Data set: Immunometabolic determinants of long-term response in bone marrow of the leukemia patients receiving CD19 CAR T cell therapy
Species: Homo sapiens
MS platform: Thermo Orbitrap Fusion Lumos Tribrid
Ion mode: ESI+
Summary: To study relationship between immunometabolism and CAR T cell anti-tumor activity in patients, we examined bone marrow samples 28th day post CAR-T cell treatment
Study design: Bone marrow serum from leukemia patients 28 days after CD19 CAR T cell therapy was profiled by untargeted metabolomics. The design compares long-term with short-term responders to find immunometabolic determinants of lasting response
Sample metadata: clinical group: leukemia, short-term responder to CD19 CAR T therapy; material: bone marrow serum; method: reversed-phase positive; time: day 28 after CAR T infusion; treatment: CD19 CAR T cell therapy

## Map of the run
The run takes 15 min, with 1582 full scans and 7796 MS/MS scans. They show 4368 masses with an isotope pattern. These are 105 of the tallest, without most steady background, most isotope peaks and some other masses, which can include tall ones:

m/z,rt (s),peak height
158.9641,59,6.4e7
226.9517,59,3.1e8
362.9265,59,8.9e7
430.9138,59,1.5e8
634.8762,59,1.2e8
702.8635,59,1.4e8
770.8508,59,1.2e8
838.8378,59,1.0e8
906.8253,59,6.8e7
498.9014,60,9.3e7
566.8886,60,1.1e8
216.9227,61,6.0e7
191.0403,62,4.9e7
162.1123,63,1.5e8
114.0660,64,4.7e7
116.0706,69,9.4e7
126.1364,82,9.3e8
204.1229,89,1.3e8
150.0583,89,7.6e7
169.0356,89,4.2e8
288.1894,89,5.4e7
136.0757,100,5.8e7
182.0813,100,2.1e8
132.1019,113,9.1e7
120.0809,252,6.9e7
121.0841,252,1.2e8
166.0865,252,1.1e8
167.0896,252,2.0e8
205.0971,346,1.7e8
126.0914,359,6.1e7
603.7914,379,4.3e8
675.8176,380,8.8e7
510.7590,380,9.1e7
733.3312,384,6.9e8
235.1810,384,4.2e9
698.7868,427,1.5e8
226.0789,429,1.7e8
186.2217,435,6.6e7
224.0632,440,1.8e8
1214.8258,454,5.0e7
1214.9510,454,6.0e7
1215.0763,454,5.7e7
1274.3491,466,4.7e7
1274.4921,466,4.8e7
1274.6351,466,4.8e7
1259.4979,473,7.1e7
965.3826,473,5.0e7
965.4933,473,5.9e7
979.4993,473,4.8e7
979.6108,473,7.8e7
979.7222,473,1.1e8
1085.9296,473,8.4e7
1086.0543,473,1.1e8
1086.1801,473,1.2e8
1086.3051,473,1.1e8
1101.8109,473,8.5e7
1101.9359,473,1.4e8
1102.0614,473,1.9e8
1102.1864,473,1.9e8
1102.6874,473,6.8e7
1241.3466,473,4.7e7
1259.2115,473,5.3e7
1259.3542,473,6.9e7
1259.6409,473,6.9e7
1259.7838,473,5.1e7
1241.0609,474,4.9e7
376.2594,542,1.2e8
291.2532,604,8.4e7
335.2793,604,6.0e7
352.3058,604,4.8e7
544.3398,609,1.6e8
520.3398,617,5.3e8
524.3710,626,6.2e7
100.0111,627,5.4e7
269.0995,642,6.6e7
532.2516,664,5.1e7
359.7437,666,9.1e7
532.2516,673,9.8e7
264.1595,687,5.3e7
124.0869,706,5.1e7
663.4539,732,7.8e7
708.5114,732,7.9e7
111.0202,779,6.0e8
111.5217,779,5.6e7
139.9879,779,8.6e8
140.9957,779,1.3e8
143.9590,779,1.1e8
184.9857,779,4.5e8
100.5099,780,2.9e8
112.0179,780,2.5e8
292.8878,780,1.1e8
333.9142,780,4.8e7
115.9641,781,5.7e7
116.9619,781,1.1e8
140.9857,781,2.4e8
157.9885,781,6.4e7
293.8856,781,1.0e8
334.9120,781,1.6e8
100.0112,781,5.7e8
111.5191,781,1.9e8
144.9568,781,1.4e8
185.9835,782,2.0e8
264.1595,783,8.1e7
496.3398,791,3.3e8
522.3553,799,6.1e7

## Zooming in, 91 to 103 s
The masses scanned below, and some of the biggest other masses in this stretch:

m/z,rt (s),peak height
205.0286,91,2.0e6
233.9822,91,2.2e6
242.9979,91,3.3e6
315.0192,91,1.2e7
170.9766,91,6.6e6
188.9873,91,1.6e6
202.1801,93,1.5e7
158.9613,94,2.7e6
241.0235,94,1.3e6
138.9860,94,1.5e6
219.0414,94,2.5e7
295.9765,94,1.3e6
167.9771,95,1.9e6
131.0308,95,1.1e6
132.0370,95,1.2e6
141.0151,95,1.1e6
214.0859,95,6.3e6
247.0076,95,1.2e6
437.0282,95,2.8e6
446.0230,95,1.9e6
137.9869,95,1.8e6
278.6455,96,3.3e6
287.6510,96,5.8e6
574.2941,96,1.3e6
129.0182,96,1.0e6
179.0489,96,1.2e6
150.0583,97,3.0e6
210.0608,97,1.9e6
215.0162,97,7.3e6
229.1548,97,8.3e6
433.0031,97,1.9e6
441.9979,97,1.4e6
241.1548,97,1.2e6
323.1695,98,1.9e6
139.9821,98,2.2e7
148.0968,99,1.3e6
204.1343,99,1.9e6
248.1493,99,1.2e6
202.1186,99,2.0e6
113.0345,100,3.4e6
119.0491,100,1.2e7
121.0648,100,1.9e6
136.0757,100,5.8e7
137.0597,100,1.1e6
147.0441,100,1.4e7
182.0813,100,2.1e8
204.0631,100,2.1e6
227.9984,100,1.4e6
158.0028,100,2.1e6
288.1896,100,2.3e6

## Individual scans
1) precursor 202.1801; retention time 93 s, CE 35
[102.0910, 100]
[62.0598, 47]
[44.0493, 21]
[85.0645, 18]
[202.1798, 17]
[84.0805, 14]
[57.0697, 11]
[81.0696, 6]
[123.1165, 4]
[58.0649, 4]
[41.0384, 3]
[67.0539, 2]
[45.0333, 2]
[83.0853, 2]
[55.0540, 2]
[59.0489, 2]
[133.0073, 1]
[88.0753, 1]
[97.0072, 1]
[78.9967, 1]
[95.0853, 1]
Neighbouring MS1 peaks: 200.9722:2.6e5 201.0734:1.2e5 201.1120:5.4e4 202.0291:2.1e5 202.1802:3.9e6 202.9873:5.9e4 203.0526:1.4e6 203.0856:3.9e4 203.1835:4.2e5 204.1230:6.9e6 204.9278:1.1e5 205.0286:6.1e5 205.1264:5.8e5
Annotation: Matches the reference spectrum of 4-Hydroxy-1-(2-hydroxyethyl)-2,2,6,6-tetramethylpiperidine. Formula C11H23NO2, ion [M+H]+, structure CC1(C)CC(O)CC(C)(C)N1CCO.
Peak assignments:
- 202.1798 = C11H24NO2+ (precursor)
- 123.1165 = C9H15+
- 102.0910 = C5H12NO+
- 95.0853 = C7H11+
- 88.0753 = C4H10NO+
- 85.0645 = C5H9O+
- 84.0805 = C5H10N+ tetrahydropyridinium (piperidine type)
- 83.0853 = C6H11+
- 81.0696 = C6H9+
- 67.0539 = C5H7+
- 62.0598 = C2H8NO+
- 59.0489 = C3H7O+
- 58.0649 = C3H8N+
- 57.0697 = C4H9+
- 55.0540 = C4H7+
- 45.0333 = C2H5O+
- 44.0493 = C2H6N+
- 41.0384 = C3H5+

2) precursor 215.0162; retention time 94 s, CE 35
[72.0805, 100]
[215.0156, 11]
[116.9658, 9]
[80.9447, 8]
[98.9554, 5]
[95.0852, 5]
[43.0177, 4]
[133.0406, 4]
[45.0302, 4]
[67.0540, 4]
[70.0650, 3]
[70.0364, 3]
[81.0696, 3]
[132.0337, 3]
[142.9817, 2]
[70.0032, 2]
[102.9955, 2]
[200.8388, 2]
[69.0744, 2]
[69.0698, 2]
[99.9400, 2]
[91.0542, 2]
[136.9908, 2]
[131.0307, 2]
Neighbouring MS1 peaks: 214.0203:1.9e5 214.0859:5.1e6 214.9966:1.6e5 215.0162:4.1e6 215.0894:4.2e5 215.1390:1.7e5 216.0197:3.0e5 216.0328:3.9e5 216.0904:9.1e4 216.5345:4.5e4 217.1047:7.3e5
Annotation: The ion is C6H8NaO7+. Another ion of the same compound would help confirm this. Much of the strong signal is not assigned to this ion.

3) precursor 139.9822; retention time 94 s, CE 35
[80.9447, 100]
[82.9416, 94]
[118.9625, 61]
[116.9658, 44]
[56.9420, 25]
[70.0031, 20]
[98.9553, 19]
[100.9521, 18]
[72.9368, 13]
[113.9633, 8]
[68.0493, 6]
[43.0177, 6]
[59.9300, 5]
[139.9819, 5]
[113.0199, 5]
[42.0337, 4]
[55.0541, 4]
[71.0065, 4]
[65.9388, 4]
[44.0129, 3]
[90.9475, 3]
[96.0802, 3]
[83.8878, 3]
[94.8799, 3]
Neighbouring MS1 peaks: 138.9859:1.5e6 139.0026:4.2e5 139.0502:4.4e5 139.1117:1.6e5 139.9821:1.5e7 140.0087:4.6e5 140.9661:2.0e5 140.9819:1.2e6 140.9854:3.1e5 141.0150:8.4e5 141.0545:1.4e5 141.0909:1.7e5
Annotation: Reads as inorganic or metal-containing ion.

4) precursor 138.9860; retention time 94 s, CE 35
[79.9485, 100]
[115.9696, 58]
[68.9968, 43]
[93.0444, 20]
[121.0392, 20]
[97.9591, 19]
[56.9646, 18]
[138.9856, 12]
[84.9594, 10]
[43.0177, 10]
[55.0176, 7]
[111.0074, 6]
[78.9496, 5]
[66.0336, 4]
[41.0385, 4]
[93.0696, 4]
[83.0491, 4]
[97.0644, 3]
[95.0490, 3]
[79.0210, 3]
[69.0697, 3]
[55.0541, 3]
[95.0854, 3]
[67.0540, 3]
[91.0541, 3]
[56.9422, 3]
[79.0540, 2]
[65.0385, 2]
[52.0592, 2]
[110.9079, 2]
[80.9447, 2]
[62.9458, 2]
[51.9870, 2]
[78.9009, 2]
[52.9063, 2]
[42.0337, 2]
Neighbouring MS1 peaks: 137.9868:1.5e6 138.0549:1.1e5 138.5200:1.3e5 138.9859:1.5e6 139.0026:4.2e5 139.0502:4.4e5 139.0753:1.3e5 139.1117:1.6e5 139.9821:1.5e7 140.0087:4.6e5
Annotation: Reads as inorganic or metal-containing ion. The spectrum may be mixed.

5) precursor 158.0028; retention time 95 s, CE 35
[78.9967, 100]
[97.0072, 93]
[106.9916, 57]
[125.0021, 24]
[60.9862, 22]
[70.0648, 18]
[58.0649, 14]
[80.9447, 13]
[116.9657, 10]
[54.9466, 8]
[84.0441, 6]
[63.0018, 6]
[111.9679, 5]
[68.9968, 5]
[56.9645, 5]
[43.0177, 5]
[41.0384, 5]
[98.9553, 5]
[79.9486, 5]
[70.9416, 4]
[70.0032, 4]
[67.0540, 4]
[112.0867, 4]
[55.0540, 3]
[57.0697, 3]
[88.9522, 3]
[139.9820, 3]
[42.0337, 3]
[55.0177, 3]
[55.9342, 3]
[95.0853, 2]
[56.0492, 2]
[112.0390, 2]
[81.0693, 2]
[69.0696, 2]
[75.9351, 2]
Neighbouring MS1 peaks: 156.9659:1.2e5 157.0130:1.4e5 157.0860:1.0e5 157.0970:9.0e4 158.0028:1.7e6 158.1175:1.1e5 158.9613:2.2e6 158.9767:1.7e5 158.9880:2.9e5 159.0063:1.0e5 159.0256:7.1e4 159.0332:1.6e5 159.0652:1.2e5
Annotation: No confident match or formula.

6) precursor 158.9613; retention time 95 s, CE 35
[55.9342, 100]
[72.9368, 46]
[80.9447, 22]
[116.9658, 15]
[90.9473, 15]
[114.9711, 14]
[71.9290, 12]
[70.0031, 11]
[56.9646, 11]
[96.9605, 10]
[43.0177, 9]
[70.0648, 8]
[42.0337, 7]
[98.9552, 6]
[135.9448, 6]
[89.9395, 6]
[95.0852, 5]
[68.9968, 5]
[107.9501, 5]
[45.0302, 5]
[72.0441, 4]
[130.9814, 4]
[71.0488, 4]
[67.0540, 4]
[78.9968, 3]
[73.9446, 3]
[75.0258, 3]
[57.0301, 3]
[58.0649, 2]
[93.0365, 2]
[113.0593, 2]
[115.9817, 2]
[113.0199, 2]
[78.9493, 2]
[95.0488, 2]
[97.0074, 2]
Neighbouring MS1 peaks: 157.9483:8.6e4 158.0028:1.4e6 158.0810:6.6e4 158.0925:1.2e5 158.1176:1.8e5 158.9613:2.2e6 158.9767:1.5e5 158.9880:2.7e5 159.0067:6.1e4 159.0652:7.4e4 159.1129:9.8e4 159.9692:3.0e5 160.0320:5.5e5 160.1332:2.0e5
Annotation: Reads as salt cluster ion.

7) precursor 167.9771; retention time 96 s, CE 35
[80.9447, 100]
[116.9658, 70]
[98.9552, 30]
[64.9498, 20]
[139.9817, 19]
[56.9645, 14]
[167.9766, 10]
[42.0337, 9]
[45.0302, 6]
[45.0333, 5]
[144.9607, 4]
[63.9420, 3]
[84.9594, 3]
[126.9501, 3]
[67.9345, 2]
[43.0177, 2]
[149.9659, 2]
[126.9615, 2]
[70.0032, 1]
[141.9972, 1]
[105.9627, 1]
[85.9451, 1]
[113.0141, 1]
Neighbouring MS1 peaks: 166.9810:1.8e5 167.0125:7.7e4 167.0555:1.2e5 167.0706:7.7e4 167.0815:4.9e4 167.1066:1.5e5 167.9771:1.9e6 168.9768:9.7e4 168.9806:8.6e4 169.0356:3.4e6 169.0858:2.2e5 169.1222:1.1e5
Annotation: Reads as inorganic or metal-containing ion.

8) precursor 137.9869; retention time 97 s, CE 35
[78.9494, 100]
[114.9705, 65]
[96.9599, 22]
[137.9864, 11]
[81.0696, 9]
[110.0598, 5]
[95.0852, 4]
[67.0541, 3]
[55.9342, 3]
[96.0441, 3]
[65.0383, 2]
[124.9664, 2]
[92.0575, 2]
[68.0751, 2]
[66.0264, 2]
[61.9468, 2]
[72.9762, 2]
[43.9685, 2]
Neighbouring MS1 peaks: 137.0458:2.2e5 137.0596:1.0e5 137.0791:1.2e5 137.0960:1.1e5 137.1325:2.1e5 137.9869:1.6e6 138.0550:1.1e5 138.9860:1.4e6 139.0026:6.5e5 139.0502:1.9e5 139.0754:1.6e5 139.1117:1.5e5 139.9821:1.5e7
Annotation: Reads as inorganic or metal-containing ion. This scan alone may not settle the call.

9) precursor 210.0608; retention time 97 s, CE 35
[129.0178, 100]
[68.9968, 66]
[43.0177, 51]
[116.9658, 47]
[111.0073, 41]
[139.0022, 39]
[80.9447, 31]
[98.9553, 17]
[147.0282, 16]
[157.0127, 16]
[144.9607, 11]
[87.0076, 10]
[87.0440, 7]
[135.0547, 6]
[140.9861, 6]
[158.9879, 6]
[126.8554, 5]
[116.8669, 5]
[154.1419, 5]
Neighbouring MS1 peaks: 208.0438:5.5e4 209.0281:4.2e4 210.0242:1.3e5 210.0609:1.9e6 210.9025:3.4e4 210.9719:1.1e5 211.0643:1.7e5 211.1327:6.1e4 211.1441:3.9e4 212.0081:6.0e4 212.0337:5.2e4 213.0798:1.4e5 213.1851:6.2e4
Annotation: [M+NH4]+ of C6H8O7, probably Citric acid, O=C(O)CC(O)(CC(=O)O)C(=O)O.
Chance of each structure for C6H8O7 [M+NH4]+:
- 0.74 Citric acid, O=C(O)CC(O)(CC(=O)O)C(=O)O
- 0.06 2-(dioxiran-3-ylmethyl)-2-hydroxybutanedioic acid, O=C(O)CC(O)(CC1OO1)C(=O)O
- 0.06 2-[(3R)-3,5,5-trihydroxy-2-oxooxolan-3-yl]acetic acid, O=C(O)CC1(O)CC(O)(O)OC1=O
- 0.14 something else
Peak assignments:
- 157.0127 = C6H5O5+ (loss of 2 H2O + NH3)
- 147.0282 = C5H7O5+ (loss of CH5NO2)
- 129.0178 = C5H5O4+
- 111.0073 = C5H3O3+
- 87.0440 = C4H7O2+
- 87.0076 = C3H3O3+
- 68.9968 = C3HO2+
- 43.0177 = C2H3O+

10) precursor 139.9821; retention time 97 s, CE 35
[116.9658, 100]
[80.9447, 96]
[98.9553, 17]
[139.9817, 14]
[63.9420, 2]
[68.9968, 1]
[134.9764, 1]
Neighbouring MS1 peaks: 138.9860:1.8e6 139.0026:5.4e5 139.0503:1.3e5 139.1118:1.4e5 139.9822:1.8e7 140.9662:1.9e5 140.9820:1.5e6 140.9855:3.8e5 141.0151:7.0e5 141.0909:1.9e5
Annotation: Reads as inorganic or metal-containing ion.

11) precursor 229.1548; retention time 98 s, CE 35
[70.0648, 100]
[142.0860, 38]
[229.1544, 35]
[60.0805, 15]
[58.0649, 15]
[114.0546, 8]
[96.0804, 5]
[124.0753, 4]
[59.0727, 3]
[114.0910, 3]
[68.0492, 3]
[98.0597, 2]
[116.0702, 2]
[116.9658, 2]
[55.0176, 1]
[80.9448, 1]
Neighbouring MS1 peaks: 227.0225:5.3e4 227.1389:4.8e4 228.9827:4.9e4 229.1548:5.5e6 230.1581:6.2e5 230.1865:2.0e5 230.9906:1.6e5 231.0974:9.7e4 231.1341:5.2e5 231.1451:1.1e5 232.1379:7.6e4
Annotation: The ion is C11H21N2O3+.
Peak assignments:
- 229.1544 = C11H21N2O3+ (precursor)
- 142.0860 = C7H12NO2+ (loss of C4H9NO)
- 114.0546 = C5H8NO2+
- 96.0804 = C6H10N+
- 70.0648 = C4H8N+
- 60.0805 = C3H10N+
- 58.0649 = C3H8N+

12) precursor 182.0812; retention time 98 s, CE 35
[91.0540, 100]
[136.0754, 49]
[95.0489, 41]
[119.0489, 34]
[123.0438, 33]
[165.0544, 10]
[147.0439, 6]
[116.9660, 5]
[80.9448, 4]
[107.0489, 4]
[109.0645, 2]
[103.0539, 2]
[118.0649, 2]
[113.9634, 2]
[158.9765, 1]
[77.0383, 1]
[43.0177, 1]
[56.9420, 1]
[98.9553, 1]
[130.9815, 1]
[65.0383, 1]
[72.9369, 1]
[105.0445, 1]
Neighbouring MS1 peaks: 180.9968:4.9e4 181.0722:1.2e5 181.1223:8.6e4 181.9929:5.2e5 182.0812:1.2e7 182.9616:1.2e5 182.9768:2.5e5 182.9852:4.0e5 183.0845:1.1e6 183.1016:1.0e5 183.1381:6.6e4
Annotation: [M+H]+ of Tyrosine (C9H11NO3); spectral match. NC(Cc1ccc(O)cc1)C(=O)O.
Peak assignments:
- 165.0544 = C9H9O3+ (loss of NH3)
- 147.0439 = C9H7O2+ (loss of H2O + NH3)
- 136.0754 = C8H10NO+ tyrosine immonium
- 123.0438 = C7H7O2+ (loss of C2H5NO)
- 119.0489 = C8H7O+ (loss of CH5NO2)
- 118.0649 = C8H8N+ (loss of CH2O2 + H2O)
- 109.0645 = C7H9O+ (*Cc1ccc(O)cc1)
- 107.0489 = C7H7O+ hydroxybenzyl
- 103.0539 = C8H7+ (loss of CH5NO3)
- 95.0489 = C6H7O+ (*c1ccc(O)cc1)
- 91.0540 = C7H7+ benzyl/tropylium
- 77.0383 = C6H5+ phenyl
- 65.0383 = C5H5+

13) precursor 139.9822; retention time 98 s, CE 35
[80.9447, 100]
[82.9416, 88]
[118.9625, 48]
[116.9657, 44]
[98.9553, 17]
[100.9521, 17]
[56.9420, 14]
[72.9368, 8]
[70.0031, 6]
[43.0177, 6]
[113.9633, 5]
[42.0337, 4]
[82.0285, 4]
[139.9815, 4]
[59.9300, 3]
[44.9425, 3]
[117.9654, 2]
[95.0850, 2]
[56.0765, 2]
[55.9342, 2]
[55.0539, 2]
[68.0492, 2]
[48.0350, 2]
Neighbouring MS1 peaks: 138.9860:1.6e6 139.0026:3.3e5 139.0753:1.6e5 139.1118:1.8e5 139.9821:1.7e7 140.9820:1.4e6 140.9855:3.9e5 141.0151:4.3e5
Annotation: Reads as inorganic or metal-containing ion.

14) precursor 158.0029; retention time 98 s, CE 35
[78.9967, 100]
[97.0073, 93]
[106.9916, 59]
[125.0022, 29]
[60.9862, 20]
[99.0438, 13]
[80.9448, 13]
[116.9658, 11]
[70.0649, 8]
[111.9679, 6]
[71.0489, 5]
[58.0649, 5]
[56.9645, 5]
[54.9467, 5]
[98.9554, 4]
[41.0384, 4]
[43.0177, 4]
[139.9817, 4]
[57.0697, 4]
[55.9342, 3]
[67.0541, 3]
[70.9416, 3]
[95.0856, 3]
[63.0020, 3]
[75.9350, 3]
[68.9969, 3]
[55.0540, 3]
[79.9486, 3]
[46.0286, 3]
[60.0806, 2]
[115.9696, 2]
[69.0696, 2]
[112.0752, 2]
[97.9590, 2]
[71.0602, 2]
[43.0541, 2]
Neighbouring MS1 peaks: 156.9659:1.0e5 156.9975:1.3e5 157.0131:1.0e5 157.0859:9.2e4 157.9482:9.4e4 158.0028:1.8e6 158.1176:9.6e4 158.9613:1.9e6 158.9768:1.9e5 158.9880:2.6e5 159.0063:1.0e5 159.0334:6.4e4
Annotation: No confident match or formula.

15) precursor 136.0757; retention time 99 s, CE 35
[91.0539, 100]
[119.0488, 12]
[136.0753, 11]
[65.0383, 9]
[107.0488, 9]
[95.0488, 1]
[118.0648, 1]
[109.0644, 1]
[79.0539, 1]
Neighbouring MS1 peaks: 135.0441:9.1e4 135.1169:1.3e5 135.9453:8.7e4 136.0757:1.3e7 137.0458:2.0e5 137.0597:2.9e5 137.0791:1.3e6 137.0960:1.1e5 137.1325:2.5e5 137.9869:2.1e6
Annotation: Elutes with scan 12, whose fragments include this mass, so it may be a piece broken off in the ion source. Without that clue: The ion is C8H10NO+. Class: Phenols. Possibly formed in the source.
Peak assignments:
- 136.0753 = C8H10NO+ (precursor)
- 119.0488 = C8H7O+ (loss of NH3)
- 107.0488 = C7H7O+ (loss of CH3N)
- 91.0539 = C7H7+ (loss of CH3NO)
- 65.0383 = C5H5+ (loss of C3H5NO)

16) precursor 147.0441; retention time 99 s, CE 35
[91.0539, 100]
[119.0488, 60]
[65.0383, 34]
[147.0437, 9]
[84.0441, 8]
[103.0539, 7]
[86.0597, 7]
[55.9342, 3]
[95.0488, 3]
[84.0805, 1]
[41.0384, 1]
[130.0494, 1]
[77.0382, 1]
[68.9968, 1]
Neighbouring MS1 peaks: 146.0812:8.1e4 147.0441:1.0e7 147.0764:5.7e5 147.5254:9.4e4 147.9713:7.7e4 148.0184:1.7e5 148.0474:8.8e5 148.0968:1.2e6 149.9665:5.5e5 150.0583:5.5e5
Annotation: The ion is C9H7O2+. Possibly formed in the source.
Peak assignments:
- 147.0437 = C9H7O2+ (precursor)
- 119.0488 = C8H7O+ (loss of CO)
- 103.0539 = C8H7+ (loss of CO2)
- 91.0539 = C7H7+ (loss of C2O2)
- 65.0383 = C5H5+ (loss of C4H2O2)

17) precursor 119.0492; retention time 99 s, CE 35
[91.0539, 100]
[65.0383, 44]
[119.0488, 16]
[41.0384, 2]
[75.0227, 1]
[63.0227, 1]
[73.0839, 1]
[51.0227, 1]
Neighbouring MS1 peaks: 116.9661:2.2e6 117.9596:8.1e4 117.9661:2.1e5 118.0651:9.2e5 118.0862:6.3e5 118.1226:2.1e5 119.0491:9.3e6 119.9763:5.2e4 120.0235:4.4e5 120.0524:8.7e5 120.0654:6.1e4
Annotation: Appears at about the same time as scan 12, whose fragments include this mass, so it may be a piece broken off in the ion source. From this scan alone: The ion is C8H7O+.
Peak assignments:
- 119.0488 = C8H7O+ (precursor)
- 91.0539 = C7H7+ (loss of CO)
- 65.0383 = C5H5+ (loss of C3H2O)

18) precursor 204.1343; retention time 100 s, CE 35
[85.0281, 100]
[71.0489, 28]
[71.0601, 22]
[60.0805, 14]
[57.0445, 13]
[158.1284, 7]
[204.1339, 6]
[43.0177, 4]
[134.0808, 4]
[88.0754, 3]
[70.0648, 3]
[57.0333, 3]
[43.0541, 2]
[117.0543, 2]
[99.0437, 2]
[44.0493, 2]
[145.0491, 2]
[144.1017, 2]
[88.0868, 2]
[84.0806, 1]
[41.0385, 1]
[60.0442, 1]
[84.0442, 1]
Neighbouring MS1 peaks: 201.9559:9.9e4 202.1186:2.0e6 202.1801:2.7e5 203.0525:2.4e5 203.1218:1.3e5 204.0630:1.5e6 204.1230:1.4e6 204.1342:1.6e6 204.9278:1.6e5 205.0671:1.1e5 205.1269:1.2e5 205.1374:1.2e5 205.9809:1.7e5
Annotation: Best ion formula, uncertain: C8H18N3O3+. The spectrum may be mixed.
Peak assignments:
- 204.1339 = C8H18N3O3+ (precursor)
- 158.1284 = C7H16N3O+ (loss of CH2O2)
- 134.0808 = C5H12NO3+ (loss of C3H6N2)
- 85.0281 = C4H5O2+
- 71.0601 = C3H7N2+
- 71.0489 = C4H7O+
- 60.0805 = C3H10N+
- 57.0445 = C2H5N2+
- 43.0177 = C2H3O+

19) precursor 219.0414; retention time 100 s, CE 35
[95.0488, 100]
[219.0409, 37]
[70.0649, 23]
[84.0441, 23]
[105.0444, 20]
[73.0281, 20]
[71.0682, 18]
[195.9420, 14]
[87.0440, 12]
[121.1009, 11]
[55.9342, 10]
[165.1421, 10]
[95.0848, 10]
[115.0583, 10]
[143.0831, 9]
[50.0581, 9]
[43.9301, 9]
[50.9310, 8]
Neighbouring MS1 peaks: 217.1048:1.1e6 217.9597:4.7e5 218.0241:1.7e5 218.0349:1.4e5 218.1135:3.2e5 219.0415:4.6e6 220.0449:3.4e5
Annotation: No annotation.

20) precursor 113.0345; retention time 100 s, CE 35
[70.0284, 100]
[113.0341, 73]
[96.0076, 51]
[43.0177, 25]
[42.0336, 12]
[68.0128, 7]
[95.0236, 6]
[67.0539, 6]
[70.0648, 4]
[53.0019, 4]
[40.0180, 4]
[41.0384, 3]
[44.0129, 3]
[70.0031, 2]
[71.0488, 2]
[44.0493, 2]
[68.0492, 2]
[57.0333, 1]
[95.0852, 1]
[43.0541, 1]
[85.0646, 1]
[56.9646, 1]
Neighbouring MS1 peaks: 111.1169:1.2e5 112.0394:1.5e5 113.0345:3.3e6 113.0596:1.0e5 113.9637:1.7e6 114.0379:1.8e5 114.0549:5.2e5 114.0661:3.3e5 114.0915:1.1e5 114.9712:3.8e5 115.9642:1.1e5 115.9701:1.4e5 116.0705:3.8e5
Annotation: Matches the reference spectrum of Uracil. Formula C4H4N2O2, ion [M+H]+, structure O=c1cc[nH]c(=O)[nH]1. Regioisomers cannot be ruled out by MS2.
Peak assignments:
- 113.0341 = C4H5N2O2+ (precursor)
- 96.0076 = C4H2NO2+ (loss of NH3)
- 95.0236 = C4H3N2O+ (loss of H2O)
- 70.0284 = C3H4NO+ (loss of HNCO)
- 68.0128 = C3H2NO+ (loss of CH3NO)
- 53.0019 = C3HO+ (loss of CH4N2O)
- 43.0177 = C2H3O+ (loss of C2H2N2O)
- 42.0336 = C2H4N+ (loss of C2HNO2)
- 40.0180 = C2H2N+ (loss of C2H3NO2)

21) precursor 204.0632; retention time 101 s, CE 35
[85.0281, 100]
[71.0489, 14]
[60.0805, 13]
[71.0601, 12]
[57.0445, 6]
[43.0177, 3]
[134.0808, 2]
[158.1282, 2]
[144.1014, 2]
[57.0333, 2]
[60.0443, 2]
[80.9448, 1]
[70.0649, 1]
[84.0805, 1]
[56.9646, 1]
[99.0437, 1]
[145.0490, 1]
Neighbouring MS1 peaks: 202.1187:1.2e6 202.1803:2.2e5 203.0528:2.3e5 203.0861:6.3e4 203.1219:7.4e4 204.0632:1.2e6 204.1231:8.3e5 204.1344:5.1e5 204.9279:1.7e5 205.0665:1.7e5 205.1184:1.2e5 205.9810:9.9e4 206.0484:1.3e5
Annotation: Appears at about the same time as scan 12, and together they fit one molecule, C9H11NO3, as [M+H]+ there and [M+Na]+ here. That would make the ion C9H11NNaO3+.
Peak assignments:
- 85.0281 = C4H5O2+
- 71.0489 = C4H7O+

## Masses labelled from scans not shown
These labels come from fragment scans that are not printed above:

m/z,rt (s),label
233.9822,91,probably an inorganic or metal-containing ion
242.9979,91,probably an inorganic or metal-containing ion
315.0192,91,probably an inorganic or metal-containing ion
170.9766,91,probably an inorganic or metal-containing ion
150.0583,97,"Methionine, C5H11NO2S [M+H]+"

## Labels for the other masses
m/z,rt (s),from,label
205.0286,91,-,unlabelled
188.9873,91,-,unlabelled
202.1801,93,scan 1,"putatively 4-Hydroxy-1-(2-hydroxyethyl)-2,2,6,6-tetramethylpiperidine, C11H23NO2 [M+H]+, usually a lab contaminant"
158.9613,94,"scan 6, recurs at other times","probably a salt cluster ion (perhaps background, or a peak's tail)"
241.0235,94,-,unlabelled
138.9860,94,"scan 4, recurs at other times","probably an inorganic or metal-containing ion (perhaps background, or a peak's tail)"
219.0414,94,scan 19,unlabelled
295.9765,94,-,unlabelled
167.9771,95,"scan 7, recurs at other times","probably an inorganic or metal-containing ion (perhaps background, or a peak's tail)"
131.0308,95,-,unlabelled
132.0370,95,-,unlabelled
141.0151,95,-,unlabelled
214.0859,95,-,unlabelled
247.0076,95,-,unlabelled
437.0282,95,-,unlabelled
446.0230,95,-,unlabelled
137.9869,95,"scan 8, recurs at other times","probably an inorganic or metal-containing ion (perhaps background, or a peak's tail)"
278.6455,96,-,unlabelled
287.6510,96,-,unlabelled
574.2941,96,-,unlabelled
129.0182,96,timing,probably an in-source fragment of the molecule that gives 210.0608 (likely Citric acid)
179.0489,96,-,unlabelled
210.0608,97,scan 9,"likely Citric acid, C6H8O7 [M+NH4]+"
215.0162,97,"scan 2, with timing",probably [M+Na]+ of the molecule that gives 210.0608 (likely Citric acid)
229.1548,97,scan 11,C11H21N2O3+
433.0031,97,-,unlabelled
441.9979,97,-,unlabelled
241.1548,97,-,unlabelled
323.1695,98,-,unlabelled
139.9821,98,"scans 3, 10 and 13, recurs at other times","probably an inorganic or metal-containing ion (perhaps background, or a peak's tail)"
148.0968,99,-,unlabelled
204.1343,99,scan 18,tentatively C8H18N3O3+ (the spectrum may be mixed)
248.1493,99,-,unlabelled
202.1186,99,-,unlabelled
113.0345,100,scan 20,"putatively Uracil, C4H4N2O2 [M+H]+"
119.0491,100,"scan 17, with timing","C8H7O+, probably an in-source fragment of the molecule that gives 182.0813 (putatively Tyrosine)"
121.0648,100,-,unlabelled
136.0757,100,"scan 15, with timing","C8H10NO+, probably an in-source fragment of the molecule that gives 182.0813 (putatively Tyrosine)"
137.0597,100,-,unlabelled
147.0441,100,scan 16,C9H7O2+
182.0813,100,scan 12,"putatively Tyrosine, C9H11NO3 [M+H]+"
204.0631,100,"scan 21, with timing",probably [M+Na]+ of the molecule that gives 182.0813 (putatively Tyrosine)
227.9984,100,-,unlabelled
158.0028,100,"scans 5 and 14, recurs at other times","unlabelled (perhaps background, or a peak's tail)"
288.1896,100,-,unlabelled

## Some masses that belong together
- At 97 s, 3 masses probably come from one molecule, likely Citric acid (C6H8O7): 210.0608 [M+NH4]+, 215.0162 [M+Na]+ and 129.0182 fragment.
- At 100 s, 4 masses probably come from one molecule, putatively Tyrosine (C9H11NO3): 182.0813 [M+H]+, 204.0631 [M+Na]+, 119.0491 fragment and 136.0757 fragment.